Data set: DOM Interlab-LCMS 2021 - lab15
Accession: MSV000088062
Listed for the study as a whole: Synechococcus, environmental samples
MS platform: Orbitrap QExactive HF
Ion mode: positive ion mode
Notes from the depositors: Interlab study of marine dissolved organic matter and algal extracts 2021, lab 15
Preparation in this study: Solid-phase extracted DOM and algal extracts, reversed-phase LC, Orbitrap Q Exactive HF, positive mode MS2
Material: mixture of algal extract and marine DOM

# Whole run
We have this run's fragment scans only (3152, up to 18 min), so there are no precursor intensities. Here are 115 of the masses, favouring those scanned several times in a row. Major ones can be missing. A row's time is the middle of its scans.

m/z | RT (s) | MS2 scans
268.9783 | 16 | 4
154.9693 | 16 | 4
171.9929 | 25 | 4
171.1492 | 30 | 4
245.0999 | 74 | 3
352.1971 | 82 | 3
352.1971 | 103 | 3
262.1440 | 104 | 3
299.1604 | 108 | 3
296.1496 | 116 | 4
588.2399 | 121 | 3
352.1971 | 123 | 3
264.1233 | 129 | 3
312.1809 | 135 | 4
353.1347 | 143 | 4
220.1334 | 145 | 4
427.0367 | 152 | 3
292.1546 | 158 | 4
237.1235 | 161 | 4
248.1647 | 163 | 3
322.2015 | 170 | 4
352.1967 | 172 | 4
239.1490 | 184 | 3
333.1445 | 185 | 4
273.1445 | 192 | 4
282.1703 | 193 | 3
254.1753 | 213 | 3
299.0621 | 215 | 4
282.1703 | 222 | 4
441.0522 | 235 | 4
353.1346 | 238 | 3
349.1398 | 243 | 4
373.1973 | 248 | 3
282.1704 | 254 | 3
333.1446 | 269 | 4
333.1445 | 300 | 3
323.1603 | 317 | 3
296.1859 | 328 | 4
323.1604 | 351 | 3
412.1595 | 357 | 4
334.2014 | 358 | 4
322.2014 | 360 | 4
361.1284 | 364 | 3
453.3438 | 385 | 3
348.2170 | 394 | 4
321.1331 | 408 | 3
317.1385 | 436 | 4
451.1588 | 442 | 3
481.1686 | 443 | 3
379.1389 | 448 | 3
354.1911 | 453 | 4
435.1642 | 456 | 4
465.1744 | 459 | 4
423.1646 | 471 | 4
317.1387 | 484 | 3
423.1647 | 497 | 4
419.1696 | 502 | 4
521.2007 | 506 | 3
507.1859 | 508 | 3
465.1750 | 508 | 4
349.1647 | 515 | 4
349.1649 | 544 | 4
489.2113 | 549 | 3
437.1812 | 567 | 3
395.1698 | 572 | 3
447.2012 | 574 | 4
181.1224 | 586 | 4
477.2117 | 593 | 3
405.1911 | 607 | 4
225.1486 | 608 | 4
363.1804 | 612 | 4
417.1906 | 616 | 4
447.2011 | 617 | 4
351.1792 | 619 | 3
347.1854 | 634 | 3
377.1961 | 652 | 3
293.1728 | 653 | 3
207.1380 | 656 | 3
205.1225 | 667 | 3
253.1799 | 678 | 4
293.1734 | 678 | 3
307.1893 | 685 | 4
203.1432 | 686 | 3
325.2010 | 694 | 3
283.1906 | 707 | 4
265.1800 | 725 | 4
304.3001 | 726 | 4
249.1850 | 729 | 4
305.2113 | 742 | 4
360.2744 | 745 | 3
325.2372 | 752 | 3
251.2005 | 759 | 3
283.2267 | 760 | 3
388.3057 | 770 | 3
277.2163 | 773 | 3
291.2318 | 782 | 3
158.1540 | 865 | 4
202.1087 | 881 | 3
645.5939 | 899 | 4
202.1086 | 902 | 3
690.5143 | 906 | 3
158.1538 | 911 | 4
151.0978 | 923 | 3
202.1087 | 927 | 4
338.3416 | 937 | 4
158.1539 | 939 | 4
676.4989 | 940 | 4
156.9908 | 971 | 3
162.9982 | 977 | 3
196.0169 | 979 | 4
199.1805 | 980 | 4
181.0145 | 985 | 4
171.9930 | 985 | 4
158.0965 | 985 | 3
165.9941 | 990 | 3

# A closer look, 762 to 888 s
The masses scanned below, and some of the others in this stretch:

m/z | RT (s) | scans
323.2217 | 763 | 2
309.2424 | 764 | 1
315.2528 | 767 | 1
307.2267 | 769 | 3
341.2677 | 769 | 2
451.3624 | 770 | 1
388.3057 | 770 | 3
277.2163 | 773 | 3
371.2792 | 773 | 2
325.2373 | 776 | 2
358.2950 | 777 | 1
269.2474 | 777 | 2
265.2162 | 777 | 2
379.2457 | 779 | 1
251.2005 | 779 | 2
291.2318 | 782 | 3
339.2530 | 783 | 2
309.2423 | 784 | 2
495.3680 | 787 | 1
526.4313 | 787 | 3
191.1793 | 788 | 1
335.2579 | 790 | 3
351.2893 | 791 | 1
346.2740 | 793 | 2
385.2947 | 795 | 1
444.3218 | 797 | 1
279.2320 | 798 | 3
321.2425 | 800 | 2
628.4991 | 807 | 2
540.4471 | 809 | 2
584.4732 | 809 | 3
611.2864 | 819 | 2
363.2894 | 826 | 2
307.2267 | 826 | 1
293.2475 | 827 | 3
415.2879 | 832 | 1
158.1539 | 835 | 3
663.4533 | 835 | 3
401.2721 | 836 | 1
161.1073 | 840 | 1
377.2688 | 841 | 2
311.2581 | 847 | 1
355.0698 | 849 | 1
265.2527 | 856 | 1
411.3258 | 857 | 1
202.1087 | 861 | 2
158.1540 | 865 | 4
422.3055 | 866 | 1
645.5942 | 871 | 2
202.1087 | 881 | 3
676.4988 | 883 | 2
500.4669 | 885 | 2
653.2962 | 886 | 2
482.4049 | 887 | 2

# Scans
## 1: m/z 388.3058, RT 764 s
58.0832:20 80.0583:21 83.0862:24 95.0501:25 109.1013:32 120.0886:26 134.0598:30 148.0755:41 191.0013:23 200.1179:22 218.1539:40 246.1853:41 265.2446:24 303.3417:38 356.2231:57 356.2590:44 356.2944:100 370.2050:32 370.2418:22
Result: Ion formula probably C21H42NO5+. This spectrum alone may not be enough to confirm it.

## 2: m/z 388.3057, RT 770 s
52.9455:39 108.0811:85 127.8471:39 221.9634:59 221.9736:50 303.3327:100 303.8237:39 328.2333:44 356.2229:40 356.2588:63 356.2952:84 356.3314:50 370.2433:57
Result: Ion formula probably C21H42NO5+. Another ion of the same compound would help confirm this.

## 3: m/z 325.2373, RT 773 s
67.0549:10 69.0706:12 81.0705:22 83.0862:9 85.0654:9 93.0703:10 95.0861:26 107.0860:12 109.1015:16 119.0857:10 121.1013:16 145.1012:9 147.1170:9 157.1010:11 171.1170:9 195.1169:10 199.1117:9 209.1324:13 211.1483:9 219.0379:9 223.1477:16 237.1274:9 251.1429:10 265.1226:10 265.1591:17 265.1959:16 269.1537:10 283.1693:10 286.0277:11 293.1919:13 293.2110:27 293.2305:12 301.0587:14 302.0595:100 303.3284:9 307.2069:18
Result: Ion formula probably C19H33O4+. This scan alone may not settle the call.

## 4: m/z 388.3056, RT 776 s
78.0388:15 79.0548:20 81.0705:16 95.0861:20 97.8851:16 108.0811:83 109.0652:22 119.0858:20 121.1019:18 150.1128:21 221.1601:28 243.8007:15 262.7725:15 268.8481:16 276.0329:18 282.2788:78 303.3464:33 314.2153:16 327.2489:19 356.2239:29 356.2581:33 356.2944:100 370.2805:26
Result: Low-mass fragments fit 150.1128 C6H16NO3+, 121.1019 C9H13+, 119.0858 C9H11+, 109.0652 C7H9O+, 108.0811 C7H10N+, 95.0861 C7H11+, 81.0705 C6H9+, 79.0548 C6H7+. No confident formula. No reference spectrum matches.

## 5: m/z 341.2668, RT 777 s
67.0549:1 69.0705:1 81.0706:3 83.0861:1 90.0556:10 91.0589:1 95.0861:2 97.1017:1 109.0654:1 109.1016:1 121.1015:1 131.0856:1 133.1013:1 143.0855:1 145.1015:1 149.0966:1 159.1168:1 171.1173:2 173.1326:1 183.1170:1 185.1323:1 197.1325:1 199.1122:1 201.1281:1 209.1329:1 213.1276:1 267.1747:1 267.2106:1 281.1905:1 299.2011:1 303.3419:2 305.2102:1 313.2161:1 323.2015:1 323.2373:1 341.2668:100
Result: Low-mass fragments fit 133.1013 C10H13+, 131.0856 C10H11+, 121.1015 C9H13+, 109.1016 C8H13+, 109.0654 C7H9O+, 97.1017 C7H13+, 95.0861 C7H11+, 90.0556 C3H8NO2+, 83.0861 C6H11+. No confident formula. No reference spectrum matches.

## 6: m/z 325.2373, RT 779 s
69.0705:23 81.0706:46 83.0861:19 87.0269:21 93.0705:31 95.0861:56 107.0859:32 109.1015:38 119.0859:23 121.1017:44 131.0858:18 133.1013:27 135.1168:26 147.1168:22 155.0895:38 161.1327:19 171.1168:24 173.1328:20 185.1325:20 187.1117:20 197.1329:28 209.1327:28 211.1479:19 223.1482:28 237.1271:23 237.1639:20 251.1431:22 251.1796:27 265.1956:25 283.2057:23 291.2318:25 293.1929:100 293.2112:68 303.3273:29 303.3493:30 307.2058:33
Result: Ion formula probably C19H33O4+.
Peak assignments:
- m/z 69.0705 C5H9+
- m/z 81.0706 C6H9+
- m/z 83.0861 C6H11+
- m/z 93.0705 C7H9+
- m/z 95.0861 C7H11+
- m/z 107.0859 C8H11+
- m/z 109.1015 C8H13+
- m/z 119.0859 C9H11+
- m/z 121.1017 C9H13+
- m/z 131.0858 C10H11+
- m/z 133.1013 C10H13+ loss of C9H20O4
- m/z 135.1168 C10H15+ loss of C9H18O4
- m/z 147.1168 C11H15+ loss of C8H18O4
- m/z 161.1327 C12H17+ loss of C7H16O4
- m/z 171.1168 C13H15+
- m/z 173.1328 C13H17+
- m/z 209.1327 C16H17+
- m/z 211.1479 C16H19+
- m/z 223.1482 C17H19+
- m/z 237.1639 C18H21+
- m/z 293.2112 C18H29O3+ loss of CH4O

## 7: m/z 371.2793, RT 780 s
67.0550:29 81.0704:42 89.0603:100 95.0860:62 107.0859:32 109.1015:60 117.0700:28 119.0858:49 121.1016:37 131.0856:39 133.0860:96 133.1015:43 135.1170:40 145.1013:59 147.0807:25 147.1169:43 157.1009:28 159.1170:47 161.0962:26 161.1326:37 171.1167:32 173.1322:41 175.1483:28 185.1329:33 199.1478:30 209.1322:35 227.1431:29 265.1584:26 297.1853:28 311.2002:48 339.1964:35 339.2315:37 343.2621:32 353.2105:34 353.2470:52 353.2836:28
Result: Ion formula probably C21H39O5+.
Peak assignments:
- m/z 67.0550 C5H7+
- m/z 81.0704 C6H9+
- m/z 95.0860 C7H11+
- m/z 107.0859 C8H11+
- m/z 109.1015 C8H13+
- m/z 117.0700 C9H9+
- m/z 119.0858 C9H11+
- m/z 121.1016 C9H13+
- m/z 131.0856 C10H11+
- m/z 133.1015 C10H13+
- m/z 135.1170 C10H15+
- m/z 145.1013 C11H13+
- m/z 147.0807 C10H11O+
- m/z 147.1169 C11H15+
- m/z 157.1009 C12H13+
- m/z 159.1170 C12H15+
- m/z 161.0962 C11H13O+
- m/z 161.1326 C12H17+
- m/z 171.1167 C13H15+
- m/z 173.1322 C13H17+
- m/z 175.1483 C13H19+
- m/z 185.1329 C14H17+
- m/z 199.1478 C15H19+

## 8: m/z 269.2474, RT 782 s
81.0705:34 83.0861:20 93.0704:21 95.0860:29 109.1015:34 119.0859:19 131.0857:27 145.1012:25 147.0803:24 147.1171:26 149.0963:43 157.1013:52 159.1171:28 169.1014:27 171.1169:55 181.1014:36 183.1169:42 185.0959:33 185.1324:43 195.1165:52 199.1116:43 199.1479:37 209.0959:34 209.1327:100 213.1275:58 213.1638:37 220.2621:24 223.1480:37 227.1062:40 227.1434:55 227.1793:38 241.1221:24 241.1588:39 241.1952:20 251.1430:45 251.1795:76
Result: Ion formula probably C17H33O2+. Another ion of the same compound would help confirm this.

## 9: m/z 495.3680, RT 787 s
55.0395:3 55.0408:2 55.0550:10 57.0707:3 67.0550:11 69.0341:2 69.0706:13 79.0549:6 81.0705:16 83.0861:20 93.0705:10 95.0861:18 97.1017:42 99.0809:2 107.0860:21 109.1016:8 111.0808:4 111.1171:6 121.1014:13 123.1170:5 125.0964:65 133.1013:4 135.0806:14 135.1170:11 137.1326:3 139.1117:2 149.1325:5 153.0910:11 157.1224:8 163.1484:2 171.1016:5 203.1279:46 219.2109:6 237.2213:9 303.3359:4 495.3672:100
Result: Ion formula probably C29H51O6+.
Peak assignments:
- m/z 55.0550 C4H7+
- m/z 57.0707 C4H9+
- m/z 67.0550 C5H7+
- m/z 69.0706 C5H9+
- m/z 79.0549 C6H7+
- m/z 81.0705 C6H9+
- m/z 83.0861 C6H11+
- m/z 93.0705 C7H9+
- m/z 95.0861 C7H11+
- m/z 97.1017 C7H13+
- m/z 107.0860 C8H11+
- m/z 109.1016 C8H13+
- m/z 111.0808 C7H11O+
- m/z 111.1171 C8H15+
- m/z 121.1014 C9H13+
- m/z 123.1170 C9H15+
- m/z 125.0964 C8H13O+
- m/z 133.1013 C10H13+
- m/z 135.0806 C9H11O+
- m/z 135.1170 C10H15+
- m/z 137.1326 C10H17+
- m/z 149.1325 C11H17+
- m/z 153.0910 C9H13O2+
- m/z 157.1224 C9H17O2+
- m/z 171.1016 C9H15O3+
- m/z 203.1279 C10H19O4+
- m/z 219.2109 C16H27+
- m/z 237.2213 C16H29O+
- m/z 495.3672 C29H51O6+ precursor

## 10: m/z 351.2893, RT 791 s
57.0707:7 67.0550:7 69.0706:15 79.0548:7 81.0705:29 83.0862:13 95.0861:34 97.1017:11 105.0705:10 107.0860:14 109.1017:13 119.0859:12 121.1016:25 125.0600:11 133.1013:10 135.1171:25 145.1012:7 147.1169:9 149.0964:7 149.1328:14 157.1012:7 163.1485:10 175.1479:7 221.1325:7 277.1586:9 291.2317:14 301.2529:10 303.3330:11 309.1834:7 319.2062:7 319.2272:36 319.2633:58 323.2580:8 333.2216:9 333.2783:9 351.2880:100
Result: The ion is C22H39O3+.
Peak assignments:
- m/z 57.0707 C4H9+
- m/z 67.0550 C5H7+
- m/z 69.0706 C5H9+
- m/z 79.0548 C6H7+
- m/z 81.0705 C6H9+
- m/z 83.0862 C6H11+
- m/z 95.0861 C7H11+
- m/z 97.1017 C7H13+
- m/z 105.0705 C8H9+
- m/z 107.0860 C8H11+
- m/z 109.1017 C8H13+
- m/z 119.0859 C9H11+
- m/z 121.1016 C9H13+
- m/z 125.0600 C7H9O2+
- m/z 133.1013 C10H13+
- m/z 135.1171 C10H15+
- m/z 145.1012 C11H13+
- m/z 147.1169 C11H15+
- m/z 149.0964 C10H13O+
- m/z 149.1328 C11H17+
- m/z 157.1012 C12H13+
- m/z 163.1485 C12H19+ loss of C10H20O3
- m/z 175.1479 C13H19+ loss of C9H20O3
- m/z 291.2317 C19H31O2+ loss of C3H8O
- m/z 301.2529 C21H33O+
- m/z 319.2633 C21H35O2+ loss of CH4O
- m/z 323.2580 C20H35O3+ loss of C2H4
- m/z 351.2880 C22H39O3+ precursor

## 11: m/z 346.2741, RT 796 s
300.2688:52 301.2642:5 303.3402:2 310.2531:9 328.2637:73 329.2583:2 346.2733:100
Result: The ion is C22H36NO2+.
Peak assignments:
- m/z 300.2688 C21H34N+ loss of CH2O2
- m/z 310.2531 C22H32N+ loss of 2 H2O
- m/z 328.2637 C22H34NO+ loss of H2O
- m/z 346.2733 C22H36NO2+ precursor

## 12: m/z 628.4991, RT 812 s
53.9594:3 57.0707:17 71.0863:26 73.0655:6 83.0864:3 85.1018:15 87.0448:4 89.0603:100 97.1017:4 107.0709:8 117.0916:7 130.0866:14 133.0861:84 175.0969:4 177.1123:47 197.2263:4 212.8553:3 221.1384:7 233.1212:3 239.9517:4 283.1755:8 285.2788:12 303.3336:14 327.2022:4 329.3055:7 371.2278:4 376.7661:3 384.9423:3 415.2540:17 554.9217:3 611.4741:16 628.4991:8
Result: The ion is C32H70NO10+. Likely class: Organooxygen compounds.
Peak assignments:
- m/z 57.0707 C4H9+
- m/z 71.0863 C5H11+
- m/z 73.0655 C4H9O+
- m/z 85.1018 C6H13+
- m/z 89.0603 C4H9O2+
- m/z 97.1017 C7H13+
- m/z 107.0709 C4H11O3+
- m/z 117.0916 C6H13O2+
- m/z 133.0861 C6H13O3+
- m/z 175.0969 C8H15O4+
- m/z 177.1123 C8H17O4+
- m/z 221.1384 C10H21O5+
- m/z 283.1755 C12H27O7+
- m/z 285.2788 C18H37O2+
- m/z 329.3055 C20H41O3+
- m/z 371.2278 C16H35O9+
- m/z 415.2540 C18H39O10+
- m/z 611.4741 C32H67O10+ loss of NH3
- m/z 628.4991 C32H70NO10+ precursor

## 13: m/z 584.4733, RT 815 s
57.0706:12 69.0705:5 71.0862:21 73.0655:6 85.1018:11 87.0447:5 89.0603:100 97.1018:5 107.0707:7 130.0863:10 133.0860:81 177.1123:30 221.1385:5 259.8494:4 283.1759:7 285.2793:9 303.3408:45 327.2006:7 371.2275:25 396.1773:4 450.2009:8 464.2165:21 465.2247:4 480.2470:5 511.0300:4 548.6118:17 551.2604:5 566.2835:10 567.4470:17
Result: [M+NH4]+ of C30H62O9; a weak lead is CCCCCCCCCCCCCCOCCOCCOCCOCCOCCOCCOCCOCCO or something close to it. Likely class: Organooxygen compounds.
Peak assignments:
- m/z 57.0706 C4H9+
- m/z 69.0705 C5H9+
- m/z 71.0862 C5H11+
- m/z 73.0655 C4H9O+
- m/z 85.1018 C6H13+
- m/z 87.0447 C4H7O2+
- m/z 89.0603 C4H9O2+
- m/z 97.1018 C7H13+
- m/z 107.0707 C4H11O3+
- m/z 133.0860 C6H13O3+
- m/z 177.1123 C8H17O4+
- m/z 221.1385 C10H21O5+
- m/z 283.1759 C12H27O7+
- m/z 285.2793 C18H37O2+
- m/z 371.2275 C16H35O9+
- m/z 567.4470 C30H63O9+ loss of NH3

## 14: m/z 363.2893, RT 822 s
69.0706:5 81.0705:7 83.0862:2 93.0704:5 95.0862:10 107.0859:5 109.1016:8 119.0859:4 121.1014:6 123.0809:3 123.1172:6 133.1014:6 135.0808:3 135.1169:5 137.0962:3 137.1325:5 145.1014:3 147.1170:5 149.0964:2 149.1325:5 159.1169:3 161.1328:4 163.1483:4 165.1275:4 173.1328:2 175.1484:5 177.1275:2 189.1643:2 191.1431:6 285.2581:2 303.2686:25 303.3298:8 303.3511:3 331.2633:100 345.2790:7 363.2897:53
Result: The ion is C23H39O3+.
Peak assignments:
- m/z 69.0706 C5H9+
- m/z 81.0705 C6H9+
- m/z 93.0704 C7H9+
- m/z 95.0862 C7H11+
- m/z 107.0859 C8H11+
- m/z 109.1016 C8H13+
- m/z 119.0859 C9H11+
- m/z 121.1014 C9H13+
- m/z 123.1172 C9H15+
- m/z 133.1014 C10H13+
- m/z 135.1169 C10H15+
- m/z 137.1325 C10H17+
- m/z 147.1170 C11H15+
- m/z 149.1325 C11H17+
- m/z 165.1275 C11H17O+ loss of C12H22O2
- m/z 175.1484 C13H19+ loss of C10H20O3
- m/z 191.1431 C13H19O+ loss of C10H20O2
- m/z 303.2686 C21H35O+ loss of C2H4O2
- m/z 331.2633 C22H35O2+ loss of CH4O
- m/z 345.2790 C23H37O2+ loss of H2O
- m/z 363.2897 C23H39O3+ precursor

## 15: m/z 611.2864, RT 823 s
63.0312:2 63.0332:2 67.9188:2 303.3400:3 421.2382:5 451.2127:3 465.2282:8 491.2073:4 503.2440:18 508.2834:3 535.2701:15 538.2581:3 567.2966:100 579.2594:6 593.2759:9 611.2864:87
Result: Likely formula C35H38N4O6 ([M+H]+, ion C35H39N4O6+). Likely class: Tetrapyrroles and derivatives.
Peak assignments:
- m/z 421.2382 C27H33O4+ loss of C8H6N4O2
- m/z 465.2282 C28H33O6+ loss of C7H6N4
- m/z 535.2701 C33H35N4O3+ loss of C2H4O3
- m/z 567.2966 C34H39N4O4+ loss of CO2
- m/z 593.2759 C35H37N4O5+ loss of H2O
- m/z 611.2864 C35H39N4O6+ precursor
Candidates for C35H38N4O6 [M+H]+, with the chance of each:
- CCC1c2cc3[nH]c4c(c3C)C(=O)C(C(=O)O)c4c3nc(cc4[nH]c(cc(n2)C1C)c(C(C)=O)c4C)C(C)C3CCC(=O)OC, p=0.19
- CCC1c2cc3[nH]c4c(c3C)C(=O)C(C(=O)OC)c4c3nc(cc4[nH]c(cc(n2)C1C)c(C(C)=O)c4C)C(C)C3CCC(=O)O, p=0.04
- none of these, p=0.77

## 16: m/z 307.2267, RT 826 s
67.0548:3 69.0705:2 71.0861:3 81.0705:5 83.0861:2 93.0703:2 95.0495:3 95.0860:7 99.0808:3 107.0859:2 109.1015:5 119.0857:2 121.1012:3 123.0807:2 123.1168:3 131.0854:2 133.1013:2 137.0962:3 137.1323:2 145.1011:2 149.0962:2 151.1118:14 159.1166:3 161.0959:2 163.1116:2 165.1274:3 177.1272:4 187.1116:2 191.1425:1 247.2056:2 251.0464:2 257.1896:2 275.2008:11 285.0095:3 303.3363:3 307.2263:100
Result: The ion is C19H31O3+.
Peak assignments:
- m/z 67.0548 C5H7+
- m/z 69.0705 C5H9+
- m/z 71.0861 C5H11+
- m/z 81.0705 C6H9+
- m/z 83.0861 C6H11+
- m/z 93.0703 C7H9+
- m/z 95.0495 C6H7O+
- m/z 95.0860 C7H11+
- m/z 99.0808 C6H11O+
- m/z 107.0859 C8H11+
- m/z 109.1015 C8H13+ loss of C11H18O3
- m/z 119.0857 C9H11+ loss of C10H20O3
- m/z 121.1012 C9H13+ loss of C10H18O3
- m/z 123.0807 C8H11O+ loss of C11H20O2
- m/z 123.1168 C9H15+ loss of C10H16O3
- m/z 131.0854 C10H11+ loss of C9H20O3
- m/z 133.1013 C10H13+ loss of C9H18O3
- m/z 137.0962 C9H13O+ loss of C10H18O2
- m/z 137.1323 C10H17+ loss of C9H14O3
- m/z 145.1011 C11H13+ loss of C8H18O3
- m/z 149.0962 C10H13O+ loss of C9H18O2
- m/z 151.1118 C10H15O+ loss of C9H16O2
- m/z 159.1166 C12H15+ loss of C7H16O3
- m/z 161.0959 C11H13O+ loss of C8H18O2
- m/z 163.1116 C11H15O+ loss of C8H16O2
- m/z 165.1274 C11H17O+ loss of C8H14O2
- m/z 177.1272 C12H17O+ loss of C7H14O2
- m/z 191.1425 C13H19O+ loss of C6H12O2
- m/z 247.2056 C17H27O+ loss of C2H4O2
- m/z 257.1896 C18H25O+
- m/z 275.2008 C18H27O2+ loss of CH4O
- m/z 307.2263 C19H31O3+ precursor

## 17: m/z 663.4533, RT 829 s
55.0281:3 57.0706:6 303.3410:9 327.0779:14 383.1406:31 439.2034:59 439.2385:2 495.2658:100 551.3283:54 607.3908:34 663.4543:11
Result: C42H63O4P, seen as [M+H]+. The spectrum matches Tris(2,4-di-tert-butylphenyl)phosphate, C(C)(C)(C)c1cc(C(C)(C)C)ccc1OP(=O)(Oc1ccc(C(C)(C)C)cc1C(C)(C)C)Oc1ccc(C(C)(C)C)cc1C(C)(C)C (MSI level 2). Compound class: Organic acids and derivatives > Organic phosphoric acids and derivatives.
Peak assignments:
- m/z 383.1406 C22H24O4P+
- m/z 439.2034 C26H32O4P+
- m/z 495.2658 C30H40O4P+ loss of C12H24
- m/z 551.3283 C34H48O4P+ loss of C8H16
- m/z 607.3908 C38H56O4P+ loss of C4H8
- m/z 663.4543 C42H64O4P+ precursor

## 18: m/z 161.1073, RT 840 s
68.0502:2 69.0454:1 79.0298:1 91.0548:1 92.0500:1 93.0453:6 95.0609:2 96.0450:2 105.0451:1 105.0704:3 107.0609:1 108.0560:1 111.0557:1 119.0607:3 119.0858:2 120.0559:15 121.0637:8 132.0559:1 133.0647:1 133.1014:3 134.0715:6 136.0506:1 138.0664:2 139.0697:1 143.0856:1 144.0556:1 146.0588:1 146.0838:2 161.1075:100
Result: Ion formula probably C10H13N2+.

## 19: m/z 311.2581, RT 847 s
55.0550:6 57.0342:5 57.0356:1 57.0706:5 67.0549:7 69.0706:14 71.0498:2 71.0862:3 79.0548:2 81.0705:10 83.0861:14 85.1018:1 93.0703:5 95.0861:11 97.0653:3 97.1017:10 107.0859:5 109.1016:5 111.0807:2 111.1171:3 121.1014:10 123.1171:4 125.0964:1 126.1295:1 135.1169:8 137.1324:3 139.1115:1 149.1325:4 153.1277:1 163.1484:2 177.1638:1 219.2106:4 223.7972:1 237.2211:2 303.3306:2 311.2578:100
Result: The ion is C19H35O3+. Likely class: Glycerolipids.
Peak assignments:
- m/z 55.0550 C4H7+
- m/z 57.0342 C3H5O+
- m/z 57.0706 C4H9+
- m/z 67.0549 C5H7+
- m/z 69.0706 C5H9+
- m/z 71.0498 C4H7O+
- m/z 71.0862 C5H11+
- m/z 79.0548 C6H7+
- m/z 81.0705 C6H9+
- m/z 83.0861 C6H11+
- m/z 85.1018 C6H13+
- m/z 93.0703 C7H9+
- m/z 95.0861 C7H11+
- m/z 97.0653 C6H9O+
- m/z 97.1017 C7H13+
- m/z 107.0859 C8H11+
- m/z 109.1016 C8H13+
- m/z 111.0807 C7H11O+
- m/z 111.1171 C8H15+
- m/z 121.1014 C9H13+ loss of C10H22O3
- m/z 123.1171 C9H15+ loss of C10H20O3
- m/z 125.0964 C8H13O+ loss of C11H22O2
- m/z 135.1169 C10H15+ loss of C9H20O3
- m/z 137.1324 C10H17+ loss of C9H18O3
- m/z 139.1115 C9H15O+ loss of C10H20O2
- m/z 149.1325 C11H17+ loss of C8H18O3
- m/z 153.1277 C10H17O+ loss of C9H18O2
- m/z 163.1484 C12H19+ loss of C7H16O3
- m/z 177.1638 C13H21+ loss of C6H14O3
- m/z 219.2106 C16H27+ loss of C3H8O3
- m/z 237.2211 C16H29O+ loss of C3H6O2
- m/z 311.2578 C19H35O3+ precursor

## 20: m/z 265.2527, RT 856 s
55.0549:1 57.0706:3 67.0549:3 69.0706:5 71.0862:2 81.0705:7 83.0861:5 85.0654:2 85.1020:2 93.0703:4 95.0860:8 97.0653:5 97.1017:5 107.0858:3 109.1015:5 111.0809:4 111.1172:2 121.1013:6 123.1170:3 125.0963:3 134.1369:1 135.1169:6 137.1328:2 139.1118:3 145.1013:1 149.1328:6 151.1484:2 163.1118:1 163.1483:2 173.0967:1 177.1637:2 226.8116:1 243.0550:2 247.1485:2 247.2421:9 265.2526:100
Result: FA 18:1, C18H34O2, [M+H-H2O]+ (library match). Belongs to fatty acid.
Peak assignments:
- m/z 55.0549 C4H7+
- m/z 57.0706 C4H9+
- m/z 67.0549 C5H7+ loss of C13H26O
- m/z 69.0706 C5H9+ loss of C13H24O
- m/z 71.0862 C5H11+ loss of C13H22O
- m/z 81.0705 C6H9+ loss of C12H24O
- m/z 83.0861 C6H11+ loss of C12H22O
- m/z 85.0654 C5H9O+ loss of C13H24
- m/z 85.1020 C6H13+ loss of C12H20O
- m/z 93.0703 C7H9+ loss of C11H24O
- m/z 95.0860 C7H11+ loss of C11H22O
- m/z 97.0653 C6H9O+ loss of C12H24
- m/z 97.1017 C7H13+ loss of C11H20O
- m/z 107.0858 C8H11+ loss of C10H22O
- m/z 109.1015 C8H13+ loss of C10H20O
- m/z 111.0809 C7H11O+ loss of C11H22
- m/z 111.1172 C8H15+ loss of C10H18O
- m/z 121.1013 C9H13+ loss of C9H20O
- m/z 123.1170 C9H15+ loss of C9H18O
- m/z 125.0963 C8H13O+ loss of C10H20
- m/z 135.1169 C10H15+ loss of C8H18O
- m/z 137.1328 C10H17+ loss of C8H16O
- m/z 139.1118 C9H15O+ loss of C9H18
- m/z 149.1328 C11H17+ loss of C7H16O
- m/z 151.1484 C11H19+ loss of C7H14O
- m/z 163.1483 C12H19+ loss of C6H14O
- m/z 177.1637 C13H21+ loss of C5H12O
- m/z 247.2421 C18H31+ loss of H2O
- m/z 265.2526 C18H33O+ precursor

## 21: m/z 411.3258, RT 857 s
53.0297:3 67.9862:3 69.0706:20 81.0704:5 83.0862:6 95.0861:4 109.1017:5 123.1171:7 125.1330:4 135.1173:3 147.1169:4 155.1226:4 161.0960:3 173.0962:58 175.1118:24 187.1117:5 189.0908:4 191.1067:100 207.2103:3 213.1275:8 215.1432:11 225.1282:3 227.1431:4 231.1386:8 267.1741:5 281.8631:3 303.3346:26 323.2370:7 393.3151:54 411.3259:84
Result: The ion is C28H43O2+. Likely class: Steroids and steroid derivatives.
Peak assignments:
- m/z 69.0706 C5H9+
- m/z 81.0704 C6H9+
- m/z 83.0862 C6H11+
- m/z 95.0861 C7H11+
- m/z 109.1017 C8H13+
- m/z 123.1171 C9H15+
- m/z 173.0962 C12H13O+
- m/z 175.1118 C12H15O+
- m/z 187.1117 C13H15O+
- m/z 189.0908 C12H13O2+
- m/z 191.1067 C12H15O2+
- m/z 213.1275 C15H17O+ loss of C13H26O
- m/z 215.1432 C15H19O+ loss of C13H24O
- m/z 227.1431 C16H19O+ loss of C12H24O
- m/z 231.1386 C15H19O2+ loss of C13H24
- m/z 267.1741 C19H23O+ loss of C9H20O
- m/z 323.2370 C23H31O+ loss of C5H12O
- m/z 393.3151 C28H41O+ loss of H2O
- m/z 411.3259 C28H43O2+ precursor

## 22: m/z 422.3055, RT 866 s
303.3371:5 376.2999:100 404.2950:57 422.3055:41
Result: The ion is C28H40NO2+. Likely class: Prenol lipids.
Peak assignments:
- m/z 376.2999 C27H38N+ loss of CH2O2
- m/z 404.2950 C28H38NO+ loss of H2O
- m/z 422.3055 C28H40NO2+ precursor

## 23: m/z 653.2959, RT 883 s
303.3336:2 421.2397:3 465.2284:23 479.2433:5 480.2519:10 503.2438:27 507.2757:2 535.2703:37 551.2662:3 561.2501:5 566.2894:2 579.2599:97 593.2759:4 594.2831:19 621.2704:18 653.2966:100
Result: Likely formula C37H40N4O7 ([M+H]+, ion C37H41N4O7+). Likely class: Tetrapyrroles and derivatives.
Peak assignments:
- m/z 479.2433 C29H35O6+ loss of C8H6N4O
- m/z 503.2438 C31H35O6+ loss of C6H6N4O
- m/z 561.2501 C34H33N4O4+ loss of C3H8O3
- m/z 579.2599 C34H35N4O5+ loss of C3H6O2
- m/z 593.2759 C35H37N4O5+ loss of C2H4O2
- m/z 621.2704 C36H37N4O6+ loss of CH4O
- m/z 653.2966 C37H41N4O7+ precursor
Candidates for C37H40N4O7 [M+H]+, with the chance of each:
- C=Cc1c(C)c2cc3nc(c4c5nc(cc6[nH]c(cc1[nH]2)c(C)c6CC)C(C)=C5C(=O)OC4(OC)C(=O)OC)C(CCC(=O)OC)C3C, p=0.30
- C=Cc1c2[nH]c(c1C)C=C1N=C(C(=C(O)C(=O)OC)C3=NC(=CC4=NC(=C2)C(C)=C4CC)C(C)=C3C(=O)OC)C(CCC(=O)OC)C1C, p=0.24
- CCC1=C(C=O)c2cc3[nH]c(cc4nc(c5c6[nH]c(cc1n2)c(C)c6C(=O)C5(OC)C(=O)OC)C(CCC(=O)OC)C4C)c(C)c3CC (in silico), p=0.03
- none of these, p=0.43

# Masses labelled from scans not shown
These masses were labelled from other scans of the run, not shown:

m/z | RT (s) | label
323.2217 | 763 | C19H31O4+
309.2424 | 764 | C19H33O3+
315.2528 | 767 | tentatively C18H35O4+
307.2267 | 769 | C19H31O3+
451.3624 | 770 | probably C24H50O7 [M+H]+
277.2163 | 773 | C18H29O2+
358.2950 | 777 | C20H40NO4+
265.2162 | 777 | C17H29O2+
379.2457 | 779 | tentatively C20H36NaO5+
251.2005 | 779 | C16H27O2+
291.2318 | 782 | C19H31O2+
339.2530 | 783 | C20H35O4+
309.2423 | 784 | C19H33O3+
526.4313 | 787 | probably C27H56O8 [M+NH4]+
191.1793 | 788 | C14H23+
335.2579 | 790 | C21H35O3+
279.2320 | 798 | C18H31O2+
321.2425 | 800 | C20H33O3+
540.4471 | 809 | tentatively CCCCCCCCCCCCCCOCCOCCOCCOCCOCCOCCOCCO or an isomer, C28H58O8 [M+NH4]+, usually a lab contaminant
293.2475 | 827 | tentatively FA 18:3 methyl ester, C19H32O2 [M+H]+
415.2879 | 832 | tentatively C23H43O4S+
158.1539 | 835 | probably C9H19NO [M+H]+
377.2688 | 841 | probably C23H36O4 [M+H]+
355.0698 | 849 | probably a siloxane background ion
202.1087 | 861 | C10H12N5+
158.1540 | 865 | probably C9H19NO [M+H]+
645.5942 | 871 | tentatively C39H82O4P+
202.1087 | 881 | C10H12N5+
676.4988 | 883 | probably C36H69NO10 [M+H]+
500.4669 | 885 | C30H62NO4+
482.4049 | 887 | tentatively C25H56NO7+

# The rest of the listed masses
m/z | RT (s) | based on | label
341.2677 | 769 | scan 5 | unlabelled
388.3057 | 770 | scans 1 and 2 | tentatively C21H42NO5+
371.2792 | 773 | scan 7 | tentatively C21H39O5+
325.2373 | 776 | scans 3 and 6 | tentatively C19H33O4+
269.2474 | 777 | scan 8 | tentatively C17H33O2+
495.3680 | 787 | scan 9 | tentatively C29H51O6+
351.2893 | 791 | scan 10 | C22H39O3+
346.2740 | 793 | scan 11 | C22H36NO2+
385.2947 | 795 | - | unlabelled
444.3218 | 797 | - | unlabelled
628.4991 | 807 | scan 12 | C32H70NO10+
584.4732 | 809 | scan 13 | tentatively CCCCCCCCCCCCCCOCCOCCOCCOCCOCCOCCOCCOCCO or an isomer, C30H62O9 [M+NH4]+, usually a lab contaminant
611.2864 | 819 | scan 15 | probably C35H38N4O6 [M+H]+
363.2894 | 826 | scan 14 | C23H39O3+
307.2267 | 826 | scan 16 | C19H31O3+
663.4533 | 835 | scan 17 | putatively Tris(2,4-di-tert-butylphenyl)phosphate, C42H63O4P [M+H]+, usually a lab contaminant
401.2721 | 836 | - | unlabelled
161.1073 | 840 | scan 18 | tentatively C10H13N2+
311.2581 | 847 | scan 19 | C19H35O3+
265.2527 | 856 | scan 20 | putatively FA 18:1, C18H34O2 [M+H-H2O]+
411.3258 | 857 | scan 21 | C28H43O2+
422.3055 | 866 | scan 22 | C28H40NO2+
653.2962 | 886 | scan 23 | probably C37H40N4O7 [M+H]+